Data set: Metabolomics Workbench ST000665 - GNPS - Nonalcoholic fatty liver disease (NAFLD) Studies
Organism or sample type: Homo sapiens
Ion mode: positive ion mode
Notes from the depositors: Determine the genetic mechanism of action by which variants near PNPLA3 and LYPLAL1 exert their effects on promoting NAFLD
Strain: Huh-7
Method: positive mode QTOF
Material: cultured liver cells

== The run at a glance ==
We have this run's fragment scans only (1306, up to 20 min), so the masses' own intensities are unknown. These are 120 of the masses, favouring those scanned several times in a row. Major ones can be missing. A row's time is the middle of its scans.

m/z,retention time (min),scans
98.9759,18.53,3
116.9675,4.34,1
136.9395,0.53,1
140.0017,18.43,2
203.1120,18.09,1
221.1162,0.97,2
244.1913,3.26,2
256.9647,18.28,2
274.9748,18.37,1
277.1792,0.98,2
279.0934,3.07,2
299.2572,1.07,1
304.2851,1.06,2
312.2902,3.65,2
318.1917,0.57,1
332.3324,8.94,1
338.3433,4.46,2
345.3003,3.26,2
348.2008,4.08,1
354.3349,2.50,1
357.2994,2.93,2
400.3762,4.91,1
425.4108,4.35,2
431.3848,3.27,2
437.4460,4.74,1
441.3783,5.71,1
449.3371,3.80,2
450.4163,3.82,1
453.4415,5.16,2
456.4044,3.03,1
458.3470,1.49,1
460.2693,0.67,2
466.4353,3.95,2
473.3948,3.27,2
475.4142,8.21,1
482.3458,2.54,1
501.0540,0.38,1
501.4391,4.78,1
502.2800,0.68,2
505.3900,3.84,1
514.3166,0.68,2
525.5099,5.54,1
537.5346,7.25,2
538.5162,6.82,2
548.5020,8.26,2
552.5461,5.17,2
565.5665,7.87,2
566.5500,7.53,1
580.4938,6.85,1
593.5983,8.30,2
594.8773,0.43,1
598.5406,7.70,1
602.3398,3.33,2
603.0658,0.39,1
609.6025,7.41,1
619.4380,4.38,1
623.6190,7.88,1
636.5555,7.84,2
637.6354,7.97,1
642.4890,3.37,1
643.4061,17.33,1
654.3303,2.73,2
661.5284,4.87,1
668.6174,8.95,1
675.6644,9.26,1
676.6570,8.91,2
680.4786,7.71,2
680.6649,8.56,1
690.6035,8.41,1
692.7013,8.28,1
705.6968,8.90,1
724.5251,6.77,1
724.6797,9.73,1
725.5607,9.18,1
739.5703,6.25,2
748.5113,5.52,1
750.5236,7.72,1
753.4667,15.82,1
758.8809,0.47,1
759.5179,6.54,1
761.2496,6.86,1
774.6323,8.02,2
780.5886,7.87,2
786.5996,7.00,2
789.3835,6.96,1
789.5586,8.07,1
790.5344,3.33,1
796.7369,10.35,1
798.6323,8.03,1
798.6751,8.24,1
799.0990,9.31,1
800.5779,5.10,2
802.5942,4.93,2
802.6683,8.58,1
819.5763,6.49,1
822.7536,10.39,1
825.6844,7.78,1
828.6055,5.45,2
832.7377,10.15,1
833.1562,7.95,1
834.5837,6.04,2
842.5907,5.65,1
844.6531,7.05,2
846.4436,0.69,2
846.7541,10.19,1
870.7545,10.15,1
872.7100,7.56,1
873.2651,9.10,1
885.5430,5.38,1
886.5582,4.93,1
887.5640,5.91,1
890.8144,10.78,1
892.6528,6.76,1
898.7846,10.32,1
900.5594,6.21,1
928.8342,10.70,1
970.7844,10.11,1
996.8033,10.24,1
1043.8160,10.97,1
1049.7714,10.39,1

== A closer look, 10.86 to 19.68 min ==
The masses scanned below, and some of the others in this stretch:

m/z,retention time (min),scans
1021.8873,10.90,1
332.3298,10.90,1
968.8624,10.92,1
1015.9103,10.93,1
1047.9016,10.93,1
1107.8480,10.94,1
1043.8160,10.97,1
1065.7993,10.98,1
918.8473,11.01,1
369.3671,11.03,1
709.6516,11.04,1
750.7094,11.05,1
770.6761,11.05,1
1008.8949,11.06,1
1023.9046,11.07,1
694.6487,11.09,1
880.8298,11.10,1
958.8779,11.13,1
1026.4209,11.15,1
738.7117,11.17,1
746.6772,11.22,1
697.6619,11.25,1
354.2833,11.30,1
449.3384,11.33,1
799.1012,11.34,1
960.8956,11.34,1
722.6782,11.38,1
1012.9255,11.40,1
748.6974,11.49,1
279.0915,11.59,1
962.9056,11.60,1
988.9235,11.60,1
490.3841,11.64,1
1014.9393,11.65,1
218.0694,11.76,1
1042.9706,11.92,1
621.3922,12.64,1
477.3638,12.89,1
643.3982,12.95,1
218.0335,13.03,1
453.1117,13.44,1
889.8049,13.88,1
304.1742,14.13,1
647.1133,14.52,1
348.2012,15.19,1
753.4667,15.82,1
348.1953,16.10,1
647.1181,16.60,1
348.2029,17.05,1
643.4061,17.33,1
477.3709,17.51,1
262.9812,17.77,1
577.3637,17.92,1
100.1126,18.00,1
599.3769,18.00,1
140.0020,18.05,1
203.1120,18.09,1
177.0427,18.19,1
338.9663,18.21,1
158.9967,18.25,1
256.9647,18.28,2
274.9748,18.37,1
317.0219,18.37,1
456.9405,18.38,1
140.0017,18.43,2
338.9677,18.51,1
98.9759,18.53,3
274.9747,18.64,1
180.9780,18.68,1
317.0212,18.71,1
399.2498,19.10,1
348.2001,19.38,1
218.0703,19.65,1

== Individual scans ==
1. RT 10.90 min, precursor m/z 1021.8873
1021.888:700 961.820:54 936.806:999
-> Composition C65H117N2O6+; not identified further. This ion alone may not settle the call.
Fragment ions: 936.806 = C60H106NO6+ loss of C5H11N; 961.820 = C63H109O6+ loss of C2H8N2; 1021.888 = C65H117N2O6+ precursor

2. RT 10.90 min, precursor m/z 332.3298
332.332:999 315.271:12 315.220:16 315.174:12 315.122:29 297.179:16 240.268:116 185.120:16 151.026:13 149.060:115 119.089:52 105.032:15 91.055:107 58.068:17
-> Tentative composition C23H42N+. This spectrum alone may not be enough to confirm it.

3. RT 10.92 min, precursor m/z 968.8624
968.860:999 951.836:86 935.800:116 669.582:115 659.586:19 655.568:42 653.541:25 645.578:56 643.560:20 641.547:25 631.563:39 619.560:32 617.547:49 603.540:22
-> Composition C62H114NO6+; not identified further.
Fragment ions: 603.540 = C39H71O4+; 631.563 = C41H75O4+; 653.541 = C42H71NO4+•; 655.568 = C43H75O4+; 659.586 = C42H77NO4+•; 669.582 = C44H77O4+; 951.836 = C62H111O6+ loss of NH3; 968.860 = C62H114NO6+ precursor

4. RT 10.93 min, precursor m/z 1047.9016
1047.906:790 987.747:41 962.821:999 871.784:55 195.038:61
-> Tentative composition C67H119N2O6+. This ion alone may not settle the call.
Fragment ions: 871.784 = C55H103N2O5+ loss of C12H16O; 962.821 = C62H108NO6+ loss of C5H11N; 1047.906 = C67H119N2O6+ precursor

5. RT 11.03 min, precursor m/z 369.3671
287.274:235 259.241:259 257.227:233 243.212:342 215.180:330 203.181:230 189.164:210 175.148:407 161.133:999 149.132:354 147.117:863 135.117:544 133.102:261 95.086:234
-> Low-mass fragments fit 161.133 C12H17+, 149.132 C11H17+, 147.117 C11H15+, 135.117 C10H15+, 133.102 C10H13+, 95.086 C7H11+. No confident formula. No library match.

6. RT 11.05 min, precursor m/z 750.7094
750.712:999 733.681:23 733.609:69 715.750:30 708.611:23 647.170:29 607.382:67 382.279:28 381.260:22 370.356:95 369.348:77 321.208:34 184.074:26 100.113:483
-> Low-mass fragments fit 100.113 C6H14N+. Tentative formulas, best first: C46H92N3O4+, score 0.20. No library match.

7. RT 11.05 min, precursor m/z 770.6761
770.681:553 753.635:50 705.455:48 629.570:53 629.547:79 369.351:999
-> Tentatively the lipid CE 26:6 (C53H84O2, [M+NH4]+).
Fragment ions: 369.351 = C27H45+; 629.570 = C45H73O+ loss of C8H15NO; 770.681 = C53H88NO2+ precursor

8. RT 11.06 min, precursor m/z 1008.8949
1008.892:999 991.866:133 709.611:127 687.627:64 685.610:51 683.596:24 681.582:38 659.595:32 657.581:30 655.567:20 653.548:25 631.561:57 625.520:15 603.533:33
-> triacylglycerol; TG 62:6; C65H114O6; [M+NH4]+.
Fragment ions: 603.533 = C39H71O4+; 625.520 = C41H69O4+; 653.548 = C43H73O4+; 655.567 = C43H75O4+; 657.581 = C43H77O4+; 659.595 = C43H79O4+; 681.582 = C45H77O4+; 683.596 = C45H79O4+; 685.610 = C45H81O4+; 687.627 = C45H83O4+; 709.611 = C47H81O4+; 991.866 = C65H115O6+ loss of NH3; 1008.892 = C65H118NO6+ precursor

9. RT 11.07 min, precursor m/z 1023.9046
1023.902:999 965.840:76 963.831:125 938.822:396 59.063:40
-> Tentative composition C65H119N2O6+. This ion alone may not settle the call.
Fragment ions: 938.822 = C60H108NO6+ loss of C5H11N; 963.831 = C62H109NO6+•; 965.840 = C62H111NO6+•; 1023.902 = C65H119N2O6+ precursor

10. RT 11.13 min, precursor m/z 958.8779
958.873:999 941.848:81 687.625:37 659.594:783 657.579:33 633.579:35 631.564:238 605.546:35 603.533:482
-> Lipid: TG 58:3 (C61H112O6, [M+NH4]+).
Fragment ions: 603.533 = C39H71O4+; 631.564 = C41H75O4+; 633.579 = C41H77O4+; 657.579 = C43H77O4+; 659.594 = C43H79O4+; 687.625 = C45H83O4+; 958.873 = C61H116NO6+ precursor

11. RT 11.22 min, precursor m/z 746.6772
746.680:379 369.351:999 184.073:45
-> cholesteryl ester; CE 24:4; C51H84O2; [M+NH4]+.
Fragment ions: 369.351 = C27H45+; 746.680 = C51H88NO2+ precursor

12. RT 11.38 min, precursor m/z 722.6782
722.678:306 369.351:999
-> Fragments are those of a cholesteryl ester. Mass fits CE 22:2, C49H84O2, as [M+NH4]+.
Fragment ions: 369.351 = C27H45+; 722.678 = C49H88NO2+ precursor

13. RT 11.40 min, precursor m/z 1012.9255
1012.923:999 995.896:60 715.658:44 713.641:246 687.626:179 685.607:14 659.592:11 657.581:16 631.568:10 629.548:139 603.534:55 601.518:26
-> Level 3: TG 62:4 | C65H118O6 | [M+NH4]+.
Fragment ions: 601.518 = C39H69O4+; 603.534 = C39H71O4+; 629.548 = C41H73O4+; 631.568 = C41H75O4+; 657.581 = C43H77O4+; 687.626 = C45H83O4+; 713.641 = C47H85O4+; 715.658 = C47H87O4+; 995.896 = C65H119O6+ loss of NH3; 1012.923 = C65H122NO6+ precursor

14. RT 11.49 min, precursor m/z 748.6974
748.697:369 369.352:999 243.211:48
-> Fragments are those of a cholesteryl ester. Mass fits CE 24:3, C51H86O2, as [M+NH4]+. The chain is known only by its carbons and double bonds.
Fragment ions: 243.211 = C18H27+; 369.352 = C27H45+; 748.697 = C51H90NO2+ precursor

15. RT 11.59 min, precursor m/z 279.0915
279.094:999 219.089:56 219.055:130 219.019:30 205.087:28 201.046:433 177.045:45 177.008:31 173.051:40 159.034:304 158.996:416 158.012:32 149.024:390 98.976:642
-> Reads as metal adduct ion.

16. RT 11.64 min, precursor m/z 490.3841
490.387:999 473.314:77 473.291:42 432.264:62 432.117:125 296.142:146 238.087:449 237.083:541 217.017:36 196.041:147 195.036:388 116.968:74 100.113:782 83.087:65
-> Low-mass fragments fit 100.113 C6H14N+, 83.087 C6H11+. No confident formula. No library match.

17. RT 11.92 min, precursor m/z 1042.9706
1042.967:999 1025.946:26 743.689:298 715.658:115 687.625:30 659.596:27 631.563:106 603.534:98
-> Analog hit: TG 60:2 | [M+NH4]+ | delta +54.0470 | +C4H6. Likely C67H124O6, observed as [M+NH4]+. The formula is firmer than the structure.
Fragment ions: 659.596 = C43H79O4+; 687.625 = C45H83O4+; 743.689 = C49H91O4+; 1042.967 = C67H128NO6+ precursor

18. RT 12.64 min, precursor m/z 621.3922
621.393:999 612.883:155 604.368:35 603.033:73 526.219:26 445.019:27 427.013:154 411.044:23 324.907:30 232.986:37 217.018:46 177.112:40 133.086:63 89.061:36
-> Mass differences fit NH3 to 604.368. Low-mass fragments fit 89.061 C4H9O2+. Often a marker: 89.061 (polyethylene glycol unit); isomers are possible. No confident formula. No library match.

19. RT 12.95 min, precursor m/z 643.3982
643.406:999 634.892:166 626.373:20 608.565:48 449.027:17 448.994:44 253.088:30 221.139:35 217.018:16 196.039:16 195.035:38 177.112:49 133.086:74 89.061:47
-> Mass differences fit NH3 to 626.373. Low-mass fragments fit 89.061 C4H9O2+. Often a marker: 89.061 (polyethylene glycol unit); isomers are possible. No confident formula. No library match.

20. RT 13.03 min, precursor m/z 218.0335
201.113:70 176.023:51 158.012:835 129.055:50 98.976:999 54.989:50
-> Probably not a sample metabolite as such: calcium adduct ion, CaC6H12NO5+.

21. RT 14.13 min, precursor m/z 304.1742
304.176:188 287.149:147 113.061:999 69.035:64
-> Composition C14H26NO6+; not identified further. Likely class: Carboxylic acids and derivatives.
Fragment ions: 113.061 = C6H9O2+ loss of C8H17NO4; 287.149 = C14H23O6+ loss of NH3; 304.176 = C14H26NO6+ precursor

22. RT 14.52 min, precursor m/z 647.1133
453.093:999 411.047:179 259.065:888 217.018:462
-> Tentative formulas, best first: C34H24NaO12+, score 0.15. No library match.

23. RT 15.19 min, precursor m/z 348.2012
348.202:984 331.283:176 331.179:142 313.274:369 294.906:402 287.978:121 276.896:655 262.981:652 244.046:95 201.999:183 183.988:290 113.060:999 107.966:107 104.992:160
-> [M+NH4]+ of C16H26O7; a weak lead is Tetraethylene glycol dimethacrylate, C=C(C)C(=O)OCCOCCOCCOCCOC(=O)C(=C)C or something close to it.

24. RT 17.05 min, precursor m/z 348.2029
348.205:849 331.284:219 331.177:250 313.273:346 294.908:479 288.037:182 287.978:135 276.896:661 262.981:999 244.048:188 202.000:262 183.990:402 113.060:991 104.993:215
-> Tentative composition C16H30NO7+. Some main peaks are unassigned, so the spectrum may be mixed.

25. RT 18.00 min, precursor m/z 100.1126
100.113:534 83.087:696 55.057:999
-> Composition C6H14N+; not identified further.

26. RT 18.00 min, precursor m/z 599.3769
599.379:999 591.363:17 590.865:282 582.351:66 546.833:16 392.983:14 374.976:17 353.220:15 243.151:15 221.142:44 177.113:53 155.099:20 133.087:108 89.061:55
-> Mass differences fit NH3 to 582.351. Low-mass fragments fit 89.061 C4H9O2+. Often a marker: 89.061 (polyethylene glycol unit); isomers are possible. No confident formula. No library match.

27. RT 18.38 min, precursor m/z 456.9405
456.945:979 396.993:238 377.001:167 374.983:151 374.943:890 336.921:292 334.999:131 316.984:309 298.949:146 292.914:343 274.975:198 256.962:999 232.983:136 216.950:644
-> Reads as inorganic or metal-containing ion.

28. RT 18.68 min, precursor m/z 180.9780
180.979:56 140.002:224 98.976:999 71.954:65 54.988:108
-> Reads as inorganic or metal-containing ion.

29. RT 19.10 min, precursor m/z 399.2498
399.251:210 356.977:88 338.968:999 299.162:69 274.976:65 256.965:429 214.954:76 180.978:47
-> Tentative composition C18H40O7P+. Some main peaks are unassigned, so the spectrum may be mixed.

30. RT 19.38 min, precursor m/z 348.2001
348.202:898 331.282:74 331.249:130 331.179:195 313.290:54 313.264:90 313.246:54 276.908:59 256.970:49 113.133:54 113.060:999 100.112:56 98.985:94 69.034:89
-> [M+NH4]+ of C16H26O7; best candidate, uncertain: Tetraethylene glycol dimethacrylate, C=C(C)C(=O)OCCOCCOCCOCCOC(=O)C(=C)C. This scan alone may not settle the call.
Fragment ions: 69.034 = C4H5O+; 113.060 = C6H9O2+; 113.133 = C8H17+; 348.202 = C16H30NO7+ precursor
Structure candidates for C16H26O7 [M+NH4]+, most likely first: 68% Tetraethylene glycol dimethacrylate, C=C(C)C(=O)OCCOCCOCCOCCOC(=O)C(=C)C; 32% something else

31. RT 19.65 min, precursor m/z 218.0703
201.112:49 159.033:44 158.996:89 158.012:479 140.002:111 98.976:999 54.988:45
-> Probably not a sample metabolite as such: calcium adduct ion, CaC7H16NO4+.

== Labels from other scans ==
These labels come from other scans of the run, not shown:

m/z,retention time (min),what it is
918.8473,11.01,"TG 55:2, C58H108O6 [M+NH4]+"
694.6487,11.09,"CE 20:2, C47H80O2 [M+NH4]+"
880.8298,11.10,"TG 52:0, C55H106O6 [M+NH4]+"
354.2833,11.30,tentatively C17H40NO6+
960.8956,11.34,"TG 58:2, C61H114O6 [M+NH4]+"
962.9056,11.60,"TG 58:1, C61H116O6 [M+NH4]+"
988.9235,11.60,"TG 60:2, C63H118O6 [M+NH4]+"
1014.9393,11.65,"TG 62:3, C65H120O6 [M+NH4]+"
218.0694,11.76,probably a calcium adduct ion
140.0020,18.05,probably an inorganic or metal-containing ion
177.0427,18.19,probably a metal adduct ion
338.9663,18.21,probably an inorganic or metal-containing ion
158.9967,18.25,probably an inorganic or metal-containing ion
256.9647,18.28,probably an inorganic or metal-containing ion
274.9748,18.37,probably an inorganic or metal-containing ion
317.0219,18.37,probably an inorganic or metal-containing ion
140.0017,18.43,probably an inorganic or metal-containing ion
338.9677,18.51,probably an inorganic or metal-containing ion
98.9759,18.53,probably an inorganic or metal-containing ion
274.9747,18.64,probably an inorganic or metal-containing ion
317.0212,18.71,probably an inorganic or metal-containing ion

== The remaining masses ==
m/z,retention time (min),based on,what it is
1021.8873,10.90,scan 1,probably C65H117N2O6+
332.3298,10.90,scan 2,tentatively C23H42N+
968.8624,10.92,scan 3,C62H114NO6+
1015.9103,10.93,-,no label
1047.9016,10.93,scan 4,tentatively C67H119N2O6+
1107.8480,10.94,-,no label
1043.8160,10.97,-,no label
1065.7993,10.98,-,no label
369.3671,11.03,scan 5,no label
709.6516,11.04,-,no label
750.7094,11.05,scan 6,no label
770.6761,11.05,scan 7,"tentatively CE 26:6, C53H84O2 [M+NH4]+"
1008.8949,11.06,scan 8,"TG 62:6, C65H114O6 [M+NH4]+"
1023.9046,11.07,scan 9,tentatively C65H119N2O6+
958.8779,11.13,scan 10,"TG 58:3, C61H112O6 [M+NH4]+"
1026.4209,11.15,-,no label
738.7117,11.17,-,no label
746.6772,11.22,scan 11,"CE 24:4, C51H84O2 [M+NH4]+"
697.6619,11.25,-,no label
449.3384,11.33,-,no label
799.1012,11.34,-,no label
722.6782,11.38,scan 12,"CE 22:2, C49H84O2 [M+NH4]+"
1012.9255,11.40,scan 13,"TG 62:4, C65H118O6 [M+NH4]+"
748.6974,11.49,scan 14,"CE 24:3, C51H86O2 [M+NH4]+"
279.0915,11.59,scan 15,probably a metal adduct ion
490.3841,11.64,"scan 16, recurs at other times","no label (perhaps background, or a peak's tail)"
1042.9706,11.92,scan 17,probably C67H124O6 [M+NH4]+
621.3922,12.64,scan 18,no label
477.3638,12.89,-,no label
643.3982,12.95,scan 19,no label
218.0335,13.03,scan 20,probably a calcium adduct ion
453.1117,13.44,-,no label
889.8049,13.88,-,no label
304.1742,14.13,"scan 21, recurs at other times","C14H26NO6+ (perhaps background, or a peak's tail)"
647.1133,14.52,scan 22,no label
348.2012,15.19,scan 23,"tentatively Tetraethylene glycol dimethacrylate or an isomer, C16H26O7 [M+NH4]+, usually a lab contaminant"
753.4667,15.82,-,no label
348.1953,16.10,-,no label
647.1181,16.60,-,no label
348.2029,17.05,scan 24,tentatively C16H30NO7+ (the spectrum may be mixed)
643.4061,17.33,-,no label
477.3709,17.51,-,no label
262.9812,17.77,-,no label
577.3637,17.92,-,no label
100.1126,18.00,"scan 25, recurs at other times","probably C6H14N+ (perhaps background, or a peak's tail)"
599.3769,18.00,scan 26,no label
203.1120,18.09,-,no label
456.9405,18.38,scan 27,probably an inorganic or metal-containing ion
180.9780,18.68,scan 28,probably an inorganic or metal-containing ion
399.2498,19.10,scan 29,tentatively C18H40O7P+ (the spectrum may be mixed)
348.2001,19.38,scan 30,"tentatively Tetraethylene glycol dimethacrylate, C16H26O7 [M+NH4]+, usually a lab contaminant"
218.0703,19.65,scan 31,probably a calcium adduct ion